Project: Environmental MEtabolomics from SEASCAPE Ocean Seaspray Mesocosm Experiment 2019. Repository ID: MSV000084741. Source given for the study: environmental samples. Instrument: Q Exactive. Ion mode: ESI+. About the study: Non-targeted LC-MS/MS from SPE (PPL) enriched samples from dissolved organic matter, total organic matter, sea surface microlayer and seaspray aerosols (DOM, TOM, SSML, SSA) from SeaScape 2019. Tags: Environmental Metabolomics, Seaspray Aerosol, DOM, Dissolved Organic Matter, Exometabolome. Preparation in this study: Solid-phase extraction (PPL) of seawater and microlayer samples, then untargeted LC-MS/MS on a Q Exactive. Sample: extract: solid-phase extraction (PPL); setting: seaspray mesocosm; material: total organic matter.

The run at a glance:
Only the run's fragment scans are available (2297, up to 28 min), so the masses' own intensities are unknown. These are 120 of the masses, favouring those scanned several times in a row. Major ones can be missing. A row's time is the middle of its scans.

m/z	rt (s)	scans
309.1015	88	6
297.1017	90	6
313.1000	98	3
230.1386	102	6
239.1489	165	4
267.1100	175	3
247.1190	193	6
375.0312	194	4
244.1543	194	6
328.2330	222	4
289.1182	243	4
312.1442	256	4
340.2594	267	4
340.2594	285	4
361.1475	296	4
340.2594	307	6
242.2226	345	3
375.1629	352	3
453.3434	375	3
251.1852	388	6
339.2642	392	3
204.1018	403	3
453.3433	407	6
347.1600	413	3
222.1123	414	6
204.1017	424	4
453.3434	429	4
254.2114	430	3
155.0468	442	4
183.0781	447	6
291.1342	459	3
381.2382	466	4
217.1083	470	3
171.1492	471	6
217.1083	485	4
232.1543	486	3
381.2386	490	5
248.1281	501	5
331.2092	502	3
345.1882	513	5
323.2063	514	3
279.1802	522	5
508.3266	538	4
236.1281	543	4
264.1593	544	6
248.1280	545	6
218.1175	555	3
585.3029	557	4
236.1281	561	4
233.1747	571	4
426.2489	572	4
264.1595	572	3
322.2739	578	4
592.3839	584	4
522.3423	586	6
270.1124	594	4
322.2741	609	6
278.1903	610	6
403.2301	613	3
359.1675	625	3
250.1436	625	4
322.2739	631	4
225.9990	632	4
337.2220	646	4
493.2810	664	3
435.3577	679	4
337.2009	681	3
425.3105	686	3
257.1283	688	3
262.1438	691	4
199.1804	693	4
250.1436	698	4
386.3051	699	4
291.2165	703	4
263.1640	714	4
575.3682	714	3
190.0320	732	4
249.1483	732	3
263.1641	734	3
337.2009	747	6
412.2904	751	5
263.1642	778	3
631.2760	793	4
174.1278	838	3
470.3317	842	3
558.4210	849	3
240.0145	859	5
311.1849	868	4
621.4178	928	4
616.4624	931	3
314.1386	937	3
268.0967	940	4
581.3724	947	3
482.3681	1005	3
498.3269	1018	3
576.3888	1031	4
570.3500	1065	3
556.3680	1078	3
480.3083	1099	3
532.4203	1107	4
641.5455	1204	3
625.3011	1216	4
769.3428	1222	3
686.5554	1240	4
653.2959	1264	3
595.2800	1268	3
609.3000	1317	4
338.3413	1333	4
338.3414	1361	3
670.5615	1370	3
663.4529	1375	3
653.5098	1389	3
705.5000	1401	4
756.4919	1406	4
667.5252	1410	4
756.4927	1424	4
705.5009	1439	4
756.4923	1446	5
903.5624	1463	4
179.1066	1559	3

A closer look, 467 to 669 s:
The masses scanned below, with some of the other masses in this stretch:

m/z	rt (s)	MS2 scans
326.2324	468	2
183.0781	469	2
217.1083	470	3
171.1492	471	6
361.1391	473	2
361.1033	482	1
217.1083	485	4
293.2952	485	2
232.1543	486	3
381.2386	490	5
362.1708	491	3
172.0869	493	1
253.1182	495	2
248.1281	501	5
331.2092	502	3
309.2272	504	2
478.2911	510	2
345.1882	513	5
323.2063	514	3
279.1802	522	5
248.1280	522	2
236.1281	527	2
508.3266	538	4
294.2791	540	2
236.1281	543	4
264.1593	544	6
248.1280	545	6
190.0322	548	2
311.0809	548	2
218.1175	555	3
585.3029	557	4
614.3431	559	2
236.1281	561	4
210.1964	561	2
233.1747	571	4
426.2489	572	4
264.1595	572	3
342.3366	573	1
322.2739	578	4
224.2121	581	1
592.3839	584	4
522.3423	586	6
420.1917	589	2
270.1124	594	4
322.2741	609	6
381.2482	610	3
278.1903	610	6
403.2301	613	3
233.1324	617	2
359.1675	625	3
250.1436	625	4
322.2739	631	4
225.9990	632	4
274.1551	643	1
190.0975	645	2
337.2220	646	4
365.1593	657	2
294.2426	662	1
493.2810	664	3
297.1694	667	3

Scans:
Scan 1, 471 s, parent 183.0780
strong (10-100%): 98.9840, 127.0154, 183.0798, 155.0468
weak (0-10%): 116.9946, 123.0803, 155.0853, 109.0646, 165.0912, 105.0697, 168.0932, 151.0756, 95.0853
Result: Best ion formula, uncertain: C11H12NaO+. Another ion of the same compound would help confirm this.
Fragment ions: 183.0798: precursor; 155.0468: C9H8NaO+ loss of C2H4; 127.0154: C7H4NaO+ loss of C4H8; 123.0803: C8H11O+ loss of C3HNa

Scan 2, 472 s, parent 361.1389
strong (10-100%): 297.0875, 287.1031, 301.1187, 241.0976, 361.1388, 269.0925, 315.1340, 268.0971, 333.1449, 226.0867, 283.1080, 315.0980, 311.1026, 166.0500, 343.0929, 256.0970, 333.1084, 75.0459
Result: Ion C18H21N2O6+, likely [M+H]+ of C18H20N2O6; structure open.
Fragment ions: 361.1388: precursor; 333.1449: C17H21N2O5+ loss of CO; 333.1084: C16H17N2O6+ loss of C2H4; 315.1340: C17H19N2O4+ loss of CH2O2; 315.0980: C16H15N2O5+ loss of C2H6O; 311.1026: C17H15N2O4+; 301.1187: C16H17N2O4+ loss of C2H4O2; 297.0875: C16H13N2O4+; 287.1031: C15H15N2O4+ loss of C3H6O2; 283.1080: C16H15N2O3+ loss of C2H6O3; 269.0925: C15H13N2O3+ loss of C3H8O3; 268.0971: C16H14NO3+ loss of C2H7NO3; 256.0970: C15H14NO3+ loss of C3H7NO3; 241.0976: C14H13N2O2+ loss of C4H8O4; 226.0867: C14H12NO2+ loss of C4H9NO4; 166.0500: C8H8NO3+ loss of C10H13NO3

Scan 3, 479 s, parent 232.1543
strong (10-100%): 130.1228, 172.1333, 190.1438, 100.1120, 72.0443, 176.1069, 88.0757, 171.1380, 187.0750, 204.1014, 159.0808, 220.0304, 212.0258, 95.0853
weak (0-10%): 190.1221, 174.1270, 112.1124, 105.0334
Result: Composition C11H22NO4+; not identified further. Likely class: Carboxylic acids and derivatives.
Fragment ions: 190.1438: C9H20NO3+ loss of C2H2O; 172.1333: C9H18NO2+ loss of C2H4O2; 171.1380: C10H19O2+ loss of CH3NO2; 130.1228: C7H16NO+ loss of C4H6O3; 112.1124: C7H14N+ loss of C4H8O4; 105.0334: C7H5O+; 100.1120: C6H14N+ loss of C5H8O4; 95.0853: C7H11+ loss of C4H11NO4; 88.0757: C4H10NO+ loss of C7H12O3; 72.0443: C3H6NO+ loss of C8H16O3

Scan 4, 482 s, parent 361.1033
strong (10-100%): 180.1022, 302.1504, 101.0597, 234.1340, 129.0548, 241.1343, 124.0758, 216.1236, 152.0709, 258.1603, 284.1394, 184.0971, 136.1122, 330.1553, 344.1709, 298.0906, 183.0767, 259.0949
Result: By mass alone: 152.0709 C8H10NO2+, 136.1122 C9H14N+, 129.0548 C6H9O3+, 124.0758 C7H10NO+, 101.0597 C5H9O2+.

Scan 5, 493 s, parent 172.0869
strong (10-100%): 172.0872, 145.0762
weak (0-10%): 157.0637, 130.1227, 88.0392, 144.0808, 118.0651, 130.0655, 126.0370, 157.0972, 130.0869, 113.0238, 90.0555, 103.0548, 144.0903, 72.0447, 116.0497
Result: Ion C10H10N3+, likely [M+H]+ of C10H9N3; structure open.
Fragment ions: 172.0872: precursor; 157.0637: C9H7N3+•; 145.0762: C9H9N2+ loss of HCN; 130.0655: C9H8N+ loss of CH2N2; 118.0651: C8H8N+ loss of C2H2N2

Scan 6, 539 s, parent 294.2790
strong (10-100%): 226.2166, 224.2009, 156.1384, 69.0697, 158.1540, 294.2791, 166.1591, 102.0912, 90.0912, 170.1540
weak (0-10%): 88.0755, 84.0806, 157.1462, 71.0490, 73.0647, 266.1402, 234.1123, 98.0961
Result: Composition C19H36NO+; not identified further.
Fragment ions: 294.2791: precursor; 226.2166: C14H28NO+ loss of C5H8; 224.2009: C14H26NO+ loss of C5H10; 170.1540: C10H20NO+ loss of C9H16; 166.1591: C11H20N+ loss of C8H16O; 158.1540: C9H20NO+ loss of C10H16; 156.1384: C9H18NO+ loss of C10H18; 102.0912: C5H12NO+ loss of C14H24; 90.0912: C4H12NO+; 88.0755: C4H10NO+; 84.0806: C5H10N+; 73.0647: C4H9O+; 71.0490: C4H7O+; 69.0697: C5H9+

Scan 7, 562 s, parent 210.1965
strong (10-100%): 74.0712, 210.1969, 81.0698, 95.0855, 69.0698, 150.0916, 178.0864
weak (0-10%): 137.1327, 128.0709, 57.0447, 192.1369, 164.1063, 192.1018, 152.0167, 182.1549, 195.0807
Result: Ion C12H24N3+, likely [M+H]+ of C12H23N3; structure open.
Chance of each structure for C12H23N3 [M+H]+: CC(C)=CCCC(C)=CCN(C)C(=N)N (in silico) (21%); not listed (79%)
Fragment ions: 210.1969: precursor; 137.1327: C10H17+ loss of C2H7N3; 95.0855: C7H11+ loss of C5H13N3; 81.0698: C6H9+ loss of C6H15N3; 69.0698: C5H9+ loss of C7H15N3; 57.0447: C2H5N2+ loss of C10H19N

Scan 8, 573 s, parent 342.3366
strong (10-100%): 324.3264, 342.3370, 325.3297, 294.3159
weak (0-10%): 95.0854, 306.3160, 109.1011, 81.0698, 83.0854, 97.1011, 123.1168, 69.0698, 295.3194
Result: Composition C21H44NO2+; not identified further.
Fragment ions: 342.3370: precursor; 324.3264: C21H42NO+ loss of H2O; 306.3160: C21H40N+ loss of 2 H2O; 294.3159: C20H40N+ loss of CH4O2; 109.1011: C8H13+; 95.0854: C7H11+; 81.0698: C6H9+

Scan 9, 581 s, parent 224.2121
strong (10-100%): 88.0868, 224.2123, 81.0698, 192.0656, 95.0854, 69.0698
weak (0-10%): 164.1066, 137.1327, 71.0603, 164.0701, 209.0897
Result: Ion C13H26N3+, likely [M+H]+ of C13H25N3; structure open.
Fragment ions: 224.2123: precursor; 137.1327: C10H17+ loss of C3H9N3; 95.0854: C7H11+ loss of C6H15N3; 88.0868: C3H10N3+ loss of C10H16; 81.0698: C6H9+ loss of C7H17N3; 69.0698: C5H9+ loss of C8H17N3

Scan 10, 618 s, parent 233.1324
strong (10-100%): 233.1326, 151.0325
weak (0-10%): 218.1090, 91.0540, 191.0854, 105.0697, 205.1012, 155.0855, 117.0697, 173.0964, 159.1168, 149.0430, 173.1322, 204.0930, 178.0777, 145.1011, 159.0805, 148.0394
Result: Best ion formula, uncertain: C18H17+.
Fragment ions: 233.1326: precursor; 218.1090: C17H14+•; 205.1012: C16H13+ loss of C2H4; 191.0854: C15H11+ loss of C3H6; 155.0855: C12H11+ loss of C6H6; 145.1011: C11H13+ loss of C7H4; 117.0697: C9H9+ loss of C9H8; 105.0697: C8H9+ loss of C10H8; 91.0540: C7H7+ loss of C11H10

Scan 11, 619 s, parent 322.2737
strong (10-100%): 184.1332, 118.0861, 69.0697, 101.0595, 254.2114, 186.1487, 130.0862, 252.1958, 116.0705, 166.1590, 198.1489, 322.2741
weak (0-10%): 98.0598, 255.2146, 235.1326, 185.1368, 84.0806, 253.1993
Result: Ion C20H36NO2+, likely [M+H]+ of C20H35NO2; structure open.
Fragment ions: 322.2741: precursor; 254.2114: C15H28NO2+ loss of C5H8; 252.1958: C15H26NO2+ loss of C5H10; 198.1489: C11H20NO2+ loss of C9H16; 186.1487: C10H20NO2+ loss of C10H16; 184.1332: C10H18NO2+ loss of C10H18; 166.1590: C11H20N+ loss of C9H16O2; 130.0862: C6H12NO2+ loss of C14H24; 118.0861: C5H12NO2+; 116.0705: C5H10NO2+; 101.0595: C5H9O2+; 98.0598: C5H8NO+; 84.0806: C5H10N+; 69.0697: C5H9+

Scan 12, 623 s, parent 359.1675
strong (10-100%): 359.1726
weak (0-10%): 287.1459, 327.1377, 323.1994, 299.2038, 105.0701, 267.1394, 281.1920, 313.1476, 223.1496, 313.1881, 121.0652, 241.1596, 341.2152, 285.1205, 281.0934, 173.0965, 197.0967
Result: By mass alone: 121.0652 C8H9O+, 105.0701 C8H9+.

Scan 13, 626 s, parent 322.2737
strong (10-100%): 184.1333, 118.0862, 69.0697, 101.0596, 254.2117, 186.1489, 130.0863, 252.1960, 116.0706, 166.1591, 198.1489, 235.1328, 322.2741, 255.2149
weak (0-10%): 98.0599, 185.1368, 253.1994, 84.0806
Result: Ion C20H36NO2+, likely [M+H]+ of C20H35NO2; structure open.
Fragment ions: 322.2741: precursor; 254.2117: C15H28NO2+ loss of C5H8; 252.1960: C15H26NO2+ loss of C5H10; 198.1489: C11H20NO2+ loss of C9H16; 186.1489: C10H20NO2+ loss of C10H16; 184.1333: C10H18NO2+ loss of C10H18; 166.1591: C11H20N+ loss of C9H16O2; 130.0863: C6H12NO2+ loss of C14H24; 118.0862: C5H12NO2+; 116.0706: C5H10NO2+; 101.0596: C5H9O2+; 98.0599: C5H8NO+; 84.0806: C5H10N+; 69.0697: C5H9+

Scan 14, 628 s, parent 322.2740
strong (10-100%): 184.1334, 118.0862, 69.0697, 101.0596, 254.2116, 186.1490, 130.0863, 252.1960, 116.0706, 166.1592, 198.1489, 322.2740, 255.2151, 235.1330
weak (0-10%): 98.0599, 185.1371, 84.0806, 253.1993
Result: Ion C20H36NO2+, likely [M+H]+ of C20H35NO2; structure open.
Fragment ions: 322.2740: precursor; 254.2116: C15H28NO2+ loss of C5H8; 252.1960: C15H26NO2+ loss of C5H10; 198.1489: C11H20NO2+ loss of C9H16; 186.1490: C10H20NO2+ loss of C10H16; 184.1334: C10H18NO2+ loss of C10H18; 166.1592: C11H20N+ loss of C9H16O2; 130.0863: C6H12NO2+ loss of C14H24; 118.0862: C5H12NO2+; 116.0706: C5H10NO2+; 101.0596: C5H9O2+; 98.0599: C5H8NO+; 84.0806: C5H10N+; 69.0697: C5H9+

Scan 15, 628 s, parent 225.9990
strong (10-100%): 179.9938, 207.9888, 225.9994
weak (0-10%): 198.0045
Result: [M+H]+ of C9H7NO2S2, probably 2-(1,3-benzothiazol-2-ylsulfanyl)acetic acid, O=C(O)CSc1nc2ccccc2s1. Likely class: Benzothiazoles.
Chance of each structure for C9H7NO2S2 [M+H]+: 2-(1,3-benzothiazol-2-ylsulfanyl)acetic acid, O=C(O)CSc1nc2ccccc2s1 (79%); not listed (21%)
Fragment ions: 225.9994: precursor; 207.9888: C9H6NOS2+ loss of H2O; 198.0045: C8H8NOS2+ loss of CO; 179.9938: C8H6NS2+ loss of CH2O2

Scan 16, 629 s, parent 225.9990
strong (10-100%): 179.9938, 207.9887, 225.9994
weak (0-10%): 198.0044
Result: [M+H]+ of C9H7NO2S2, probably 2-(1,3-benzothiazol-2-ylsulfanyl)acetic acid, O=C(O)CSc1nc2ccccc2s1. Likely class: Benzothiazoles.
Chance of each structure for C9H7NO2S2 [M+H]+: 2-(1,3-benzothiazol-2-ylsulfanyl)acetic acid, O=C(O)CSc1nc2ccccc2s1 (79%); not listed (21%)
Fragment ions: 225.9994: precursor; 207.9887: C9H6NOS2+ loss of H2O; 198.0044: C8H8NOS2+ loss of CO; 179.9938: C8H6NS2+ loss of CH2O2

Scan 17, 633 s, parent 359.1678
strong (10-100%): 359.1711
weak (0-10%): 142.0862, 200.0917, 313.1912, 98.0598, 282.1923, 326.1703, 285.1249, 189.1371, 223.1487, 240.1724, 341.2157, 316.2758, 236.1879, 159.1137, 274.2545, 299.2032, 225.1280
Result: By mass alone: 142.0862 C7H12NO2+, 98.0598 C5H8NO+.

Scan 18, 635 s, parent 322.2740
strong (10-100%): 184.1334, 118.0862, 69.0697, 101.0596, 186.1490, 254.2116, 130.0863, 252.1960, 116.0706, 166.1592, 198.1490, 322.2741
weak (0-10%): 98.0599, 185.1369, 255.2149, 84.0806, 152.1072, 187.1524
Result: Ion C20H36NO2+, likely [M+H]+ of C20H35NO2; structure open.
Fragment ions: 322.2741: precursor; 254.2116: C15H28NO2+ loss of C5H8; 252.1960: C15H26NO2+ loss of C5H10; 198.1490: C11H20NO2+ loss of C9H16; 186.1490: C10H20NO2+ loss of C10H16; 184.1334: C10H18NO2+ loss of C10H18; 166.1592: C11H20N+ loss of C9H16O2; 152.1072: C9H14NO+ loss of C11H22O; 130.0863: C6H12NO2+ loss of C14H24; 118.0862: C5H12NO2+; 116.0706: C5H10NO2+; 101.0596: C5H9O2+; 98.0599: C5H8NO+; 84.0806: C5H10N+; 69.0697: C5H9+

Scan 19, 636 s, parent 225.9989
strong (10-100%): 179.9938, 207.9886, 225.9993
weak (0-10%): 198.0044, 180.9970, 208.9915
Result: [M+H]+ of C9H7NO2S2, probably 2-(1,3-benzothiazol-2-ylsulfanyl)acetic acid, O=C(O)CSc1nc2ccccc2s1. Likely class: Benzothiazoles.
Chance of each structure for C9H7NO2S2 [M+H]+: 2-(1,3-benzothiazol-2-ylsulfanyl)acetic acid, O=C(O)CSc1nc2ccccc2s1 (79%); not listed (21%)
Fragment ions: 225.9993: precursor; 207.9886: C9H6NOS2+ loss of H2O; 198.0044: C8H8NOS2+ loss of CO; 179.9938: C8H6NS2+ loss of CH2O2

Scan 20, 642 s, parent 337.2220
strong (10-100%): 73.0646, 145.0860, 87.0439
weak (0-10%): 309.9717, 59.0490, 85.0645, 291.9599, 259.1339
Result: Best ion formula, uncertain: C16H33O7+.
Fragment ions: 145.0860: C7H13O3+ loss of C9H20O4; 87.0439: C4H7O2+; 73.0646: C4H9O+; 59.0490: C3H7O+

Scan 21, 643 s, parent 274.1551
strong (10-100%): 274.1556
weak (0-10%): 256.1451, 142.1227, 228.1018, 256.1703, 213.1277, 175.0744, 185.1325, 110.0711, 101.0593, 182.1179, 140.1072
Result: Level 4: C15H19N3O2 | [M+H]+.
Fragment ions: 274.1556: precursor; 256.1451: C15H18N3O+ loss of H2O; 228.1018: C14H14NO2+ loss of CH6N2; 185.1325: C14H17+ loss of CH3N3O2; 182.1179: C10H16NO2+ loss of C5H4N2; 175.0744: C11H11O2+ loss of C4H9N3; 142.1227: C8H16NO+ loss of C7H4N2O; 140.1072: C8H14NO+ loss of C7H6N2O; 110.0711: C5H8N3+ loss of C10H12O2; 101.0593: C5H9O2+ loss of C10H11N3

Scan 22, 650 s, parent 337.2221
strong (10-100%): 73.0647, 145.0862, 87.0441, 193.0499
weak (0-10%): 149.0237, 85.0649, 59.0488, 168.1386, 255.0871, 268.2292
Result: Best ion formula, uncertain: C16H33O7+.
Fragment ions: 145.0862: C7H13O3+ loss of C9H20O4; 87.0441: C4H7O2+; 73.0647: C4H9O+

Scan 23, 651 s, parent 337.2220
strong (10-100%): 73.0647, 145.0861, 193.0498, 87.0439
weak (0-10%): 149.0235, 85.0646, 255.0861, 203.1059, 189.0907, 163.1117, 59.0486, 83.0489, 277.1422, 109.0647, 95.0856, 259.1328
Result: Best ion formula, uncertain: C16H33O7+. This scan alone may not settle the call.
Fragment ions: 145.0861: C7H13O3+ loss of C9H20O4; 87.0439: C4H7O2+; 73.0647: C4H9O+

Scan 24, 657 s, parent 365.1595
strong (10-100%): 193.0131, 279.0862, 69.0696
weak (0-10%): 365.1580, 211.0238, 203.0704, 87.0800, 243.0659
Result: Best ion formula, uncertain: C19H25O7+.
Fragment ions: 365.1580: precursor; 279.0862: C14H15O6+ loss of C5H10O; 211.0238: C9H7O6+ loss of C10H18O; 193.0131: C9H5O5+ loss of C10H20O2; 69.0696: C5H9+

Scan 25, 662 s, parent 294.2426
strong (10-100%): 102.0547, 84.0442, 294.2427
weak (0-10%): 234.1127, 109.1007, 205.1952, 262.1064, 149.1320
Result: Ion C18H32NO2+, likely [M+H]+ of C18H31NO2; structure open.
Chance of each structure for C18H31NO2 [M+H]+: CC(C)=CCCC(C)=CCCC(C)=CCNCCC(=O)O (in silico) (20%); COC(=O)CNCC=C(C)CCC=C(C)CCC=C(C)C (4%); not listed (76%)
Fragment ions: 294.2427: precursor; 102.0547: C4H8NO2+ loss of C14H24; 84.0442: C4H6NO+

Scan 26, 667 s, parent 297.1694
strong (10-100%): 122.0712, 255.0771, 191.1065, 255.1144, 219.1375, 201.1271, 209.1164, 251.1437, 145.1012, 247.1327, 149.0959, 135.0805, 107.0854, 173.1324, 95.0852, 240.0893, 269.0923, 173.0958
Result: Best ion formula, uncertain: C16H25O5+.

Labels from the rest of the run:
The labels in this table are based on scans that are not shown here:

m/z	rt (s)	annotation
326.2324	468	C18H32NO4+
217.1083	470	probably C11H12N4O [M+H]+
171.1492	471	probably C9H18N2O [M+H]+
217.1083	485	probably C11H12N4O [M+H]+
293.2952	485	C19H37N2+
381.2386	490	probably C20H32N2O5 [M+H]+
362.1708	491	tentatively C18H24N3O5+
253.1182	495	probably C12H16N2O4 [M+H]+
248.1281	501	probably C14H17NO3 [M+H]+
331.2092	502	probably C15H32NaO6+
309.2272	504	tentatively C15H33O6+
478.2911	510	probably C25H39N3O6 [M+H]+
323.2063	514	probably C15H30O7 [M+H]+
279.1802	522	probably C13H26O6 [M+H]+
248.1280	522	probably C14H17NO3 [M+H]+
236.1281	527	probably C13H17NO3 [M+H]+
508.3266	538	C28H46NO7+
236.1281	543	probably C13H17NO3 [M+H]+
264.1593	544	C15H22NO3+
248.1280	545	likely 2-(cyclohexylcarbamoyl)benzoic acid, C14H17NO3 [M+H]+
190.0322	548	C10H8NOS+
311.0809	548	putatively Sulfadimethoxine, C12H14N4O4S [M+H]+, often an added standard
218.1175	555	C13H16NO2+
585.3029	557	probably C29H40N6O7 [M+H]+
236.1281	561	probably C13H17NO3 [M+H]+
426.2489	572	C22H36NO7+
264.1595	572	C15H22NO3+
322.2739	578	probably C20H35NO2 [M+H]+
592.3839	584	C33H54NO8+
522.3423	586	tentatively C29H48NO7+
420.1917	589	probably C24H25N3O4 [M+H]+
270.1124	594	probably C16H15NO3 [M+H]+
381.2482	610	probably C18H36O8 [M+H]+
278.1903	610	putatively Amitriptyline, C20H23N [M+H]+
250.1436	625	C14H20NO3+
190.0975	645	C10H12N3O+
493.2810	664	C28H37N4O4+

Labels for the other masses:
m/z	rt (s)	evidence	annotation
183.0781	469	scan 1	tentatively C11H12NaO+
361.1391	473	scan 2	probably C18H20N2O6 [M+H]+
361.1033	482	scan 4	unassigned
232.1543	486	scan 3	C11H22NO4+
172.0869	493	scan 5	probably C10H9N3 [M+H]+
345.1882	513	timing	probably [M+Na]+ of the molecule that gives 323.2063 (C15H30O7)
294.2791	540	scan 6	C19H36NO+
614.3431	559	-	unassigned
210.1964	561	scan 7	probably C12H23N3 [M+H]+
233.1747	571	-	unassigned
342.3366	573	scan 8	C21H44NO2+
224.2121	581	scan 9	probably C13H25N3 [M+H]+
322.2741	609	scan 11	probably C20H35NO2 [M+H]+
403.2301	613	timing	probably [M+Na]+ of the molecule that gives 381.2482 (C18H36O8)
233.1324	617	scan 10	tentatively C18H17+
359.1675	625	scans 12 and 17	unassigned
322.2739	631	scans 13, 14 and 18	probably C20H35NO2 [M+H]+
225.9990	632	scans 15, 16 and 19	likely 2-(1,3-benzothiazol-2-ylsulfanyl)acetic acid, C9H7NO2S2 [M+H]+, usually a lab contaminant
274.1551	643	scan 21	probably C15H19N3O2 [M+H]+
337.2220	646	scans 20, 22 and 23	tentatively C16H33O7+
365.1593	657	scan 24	tentatively C19H25O7+
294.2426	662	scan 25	probably C18H31NO2 [M+H]+
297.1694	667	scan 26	tentatively C16H25O5+

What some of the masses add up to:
- At 514 s, 2 masses probably come from one molecule, C15H30O7: 323.2063 [M+H]+ and 345.1882 [M+Na]+.
- At 610 s, 2 masses probably come from one molecule, C18H36O8: 381.2482 [M+H]+ and 403.2301 [M+Na]+.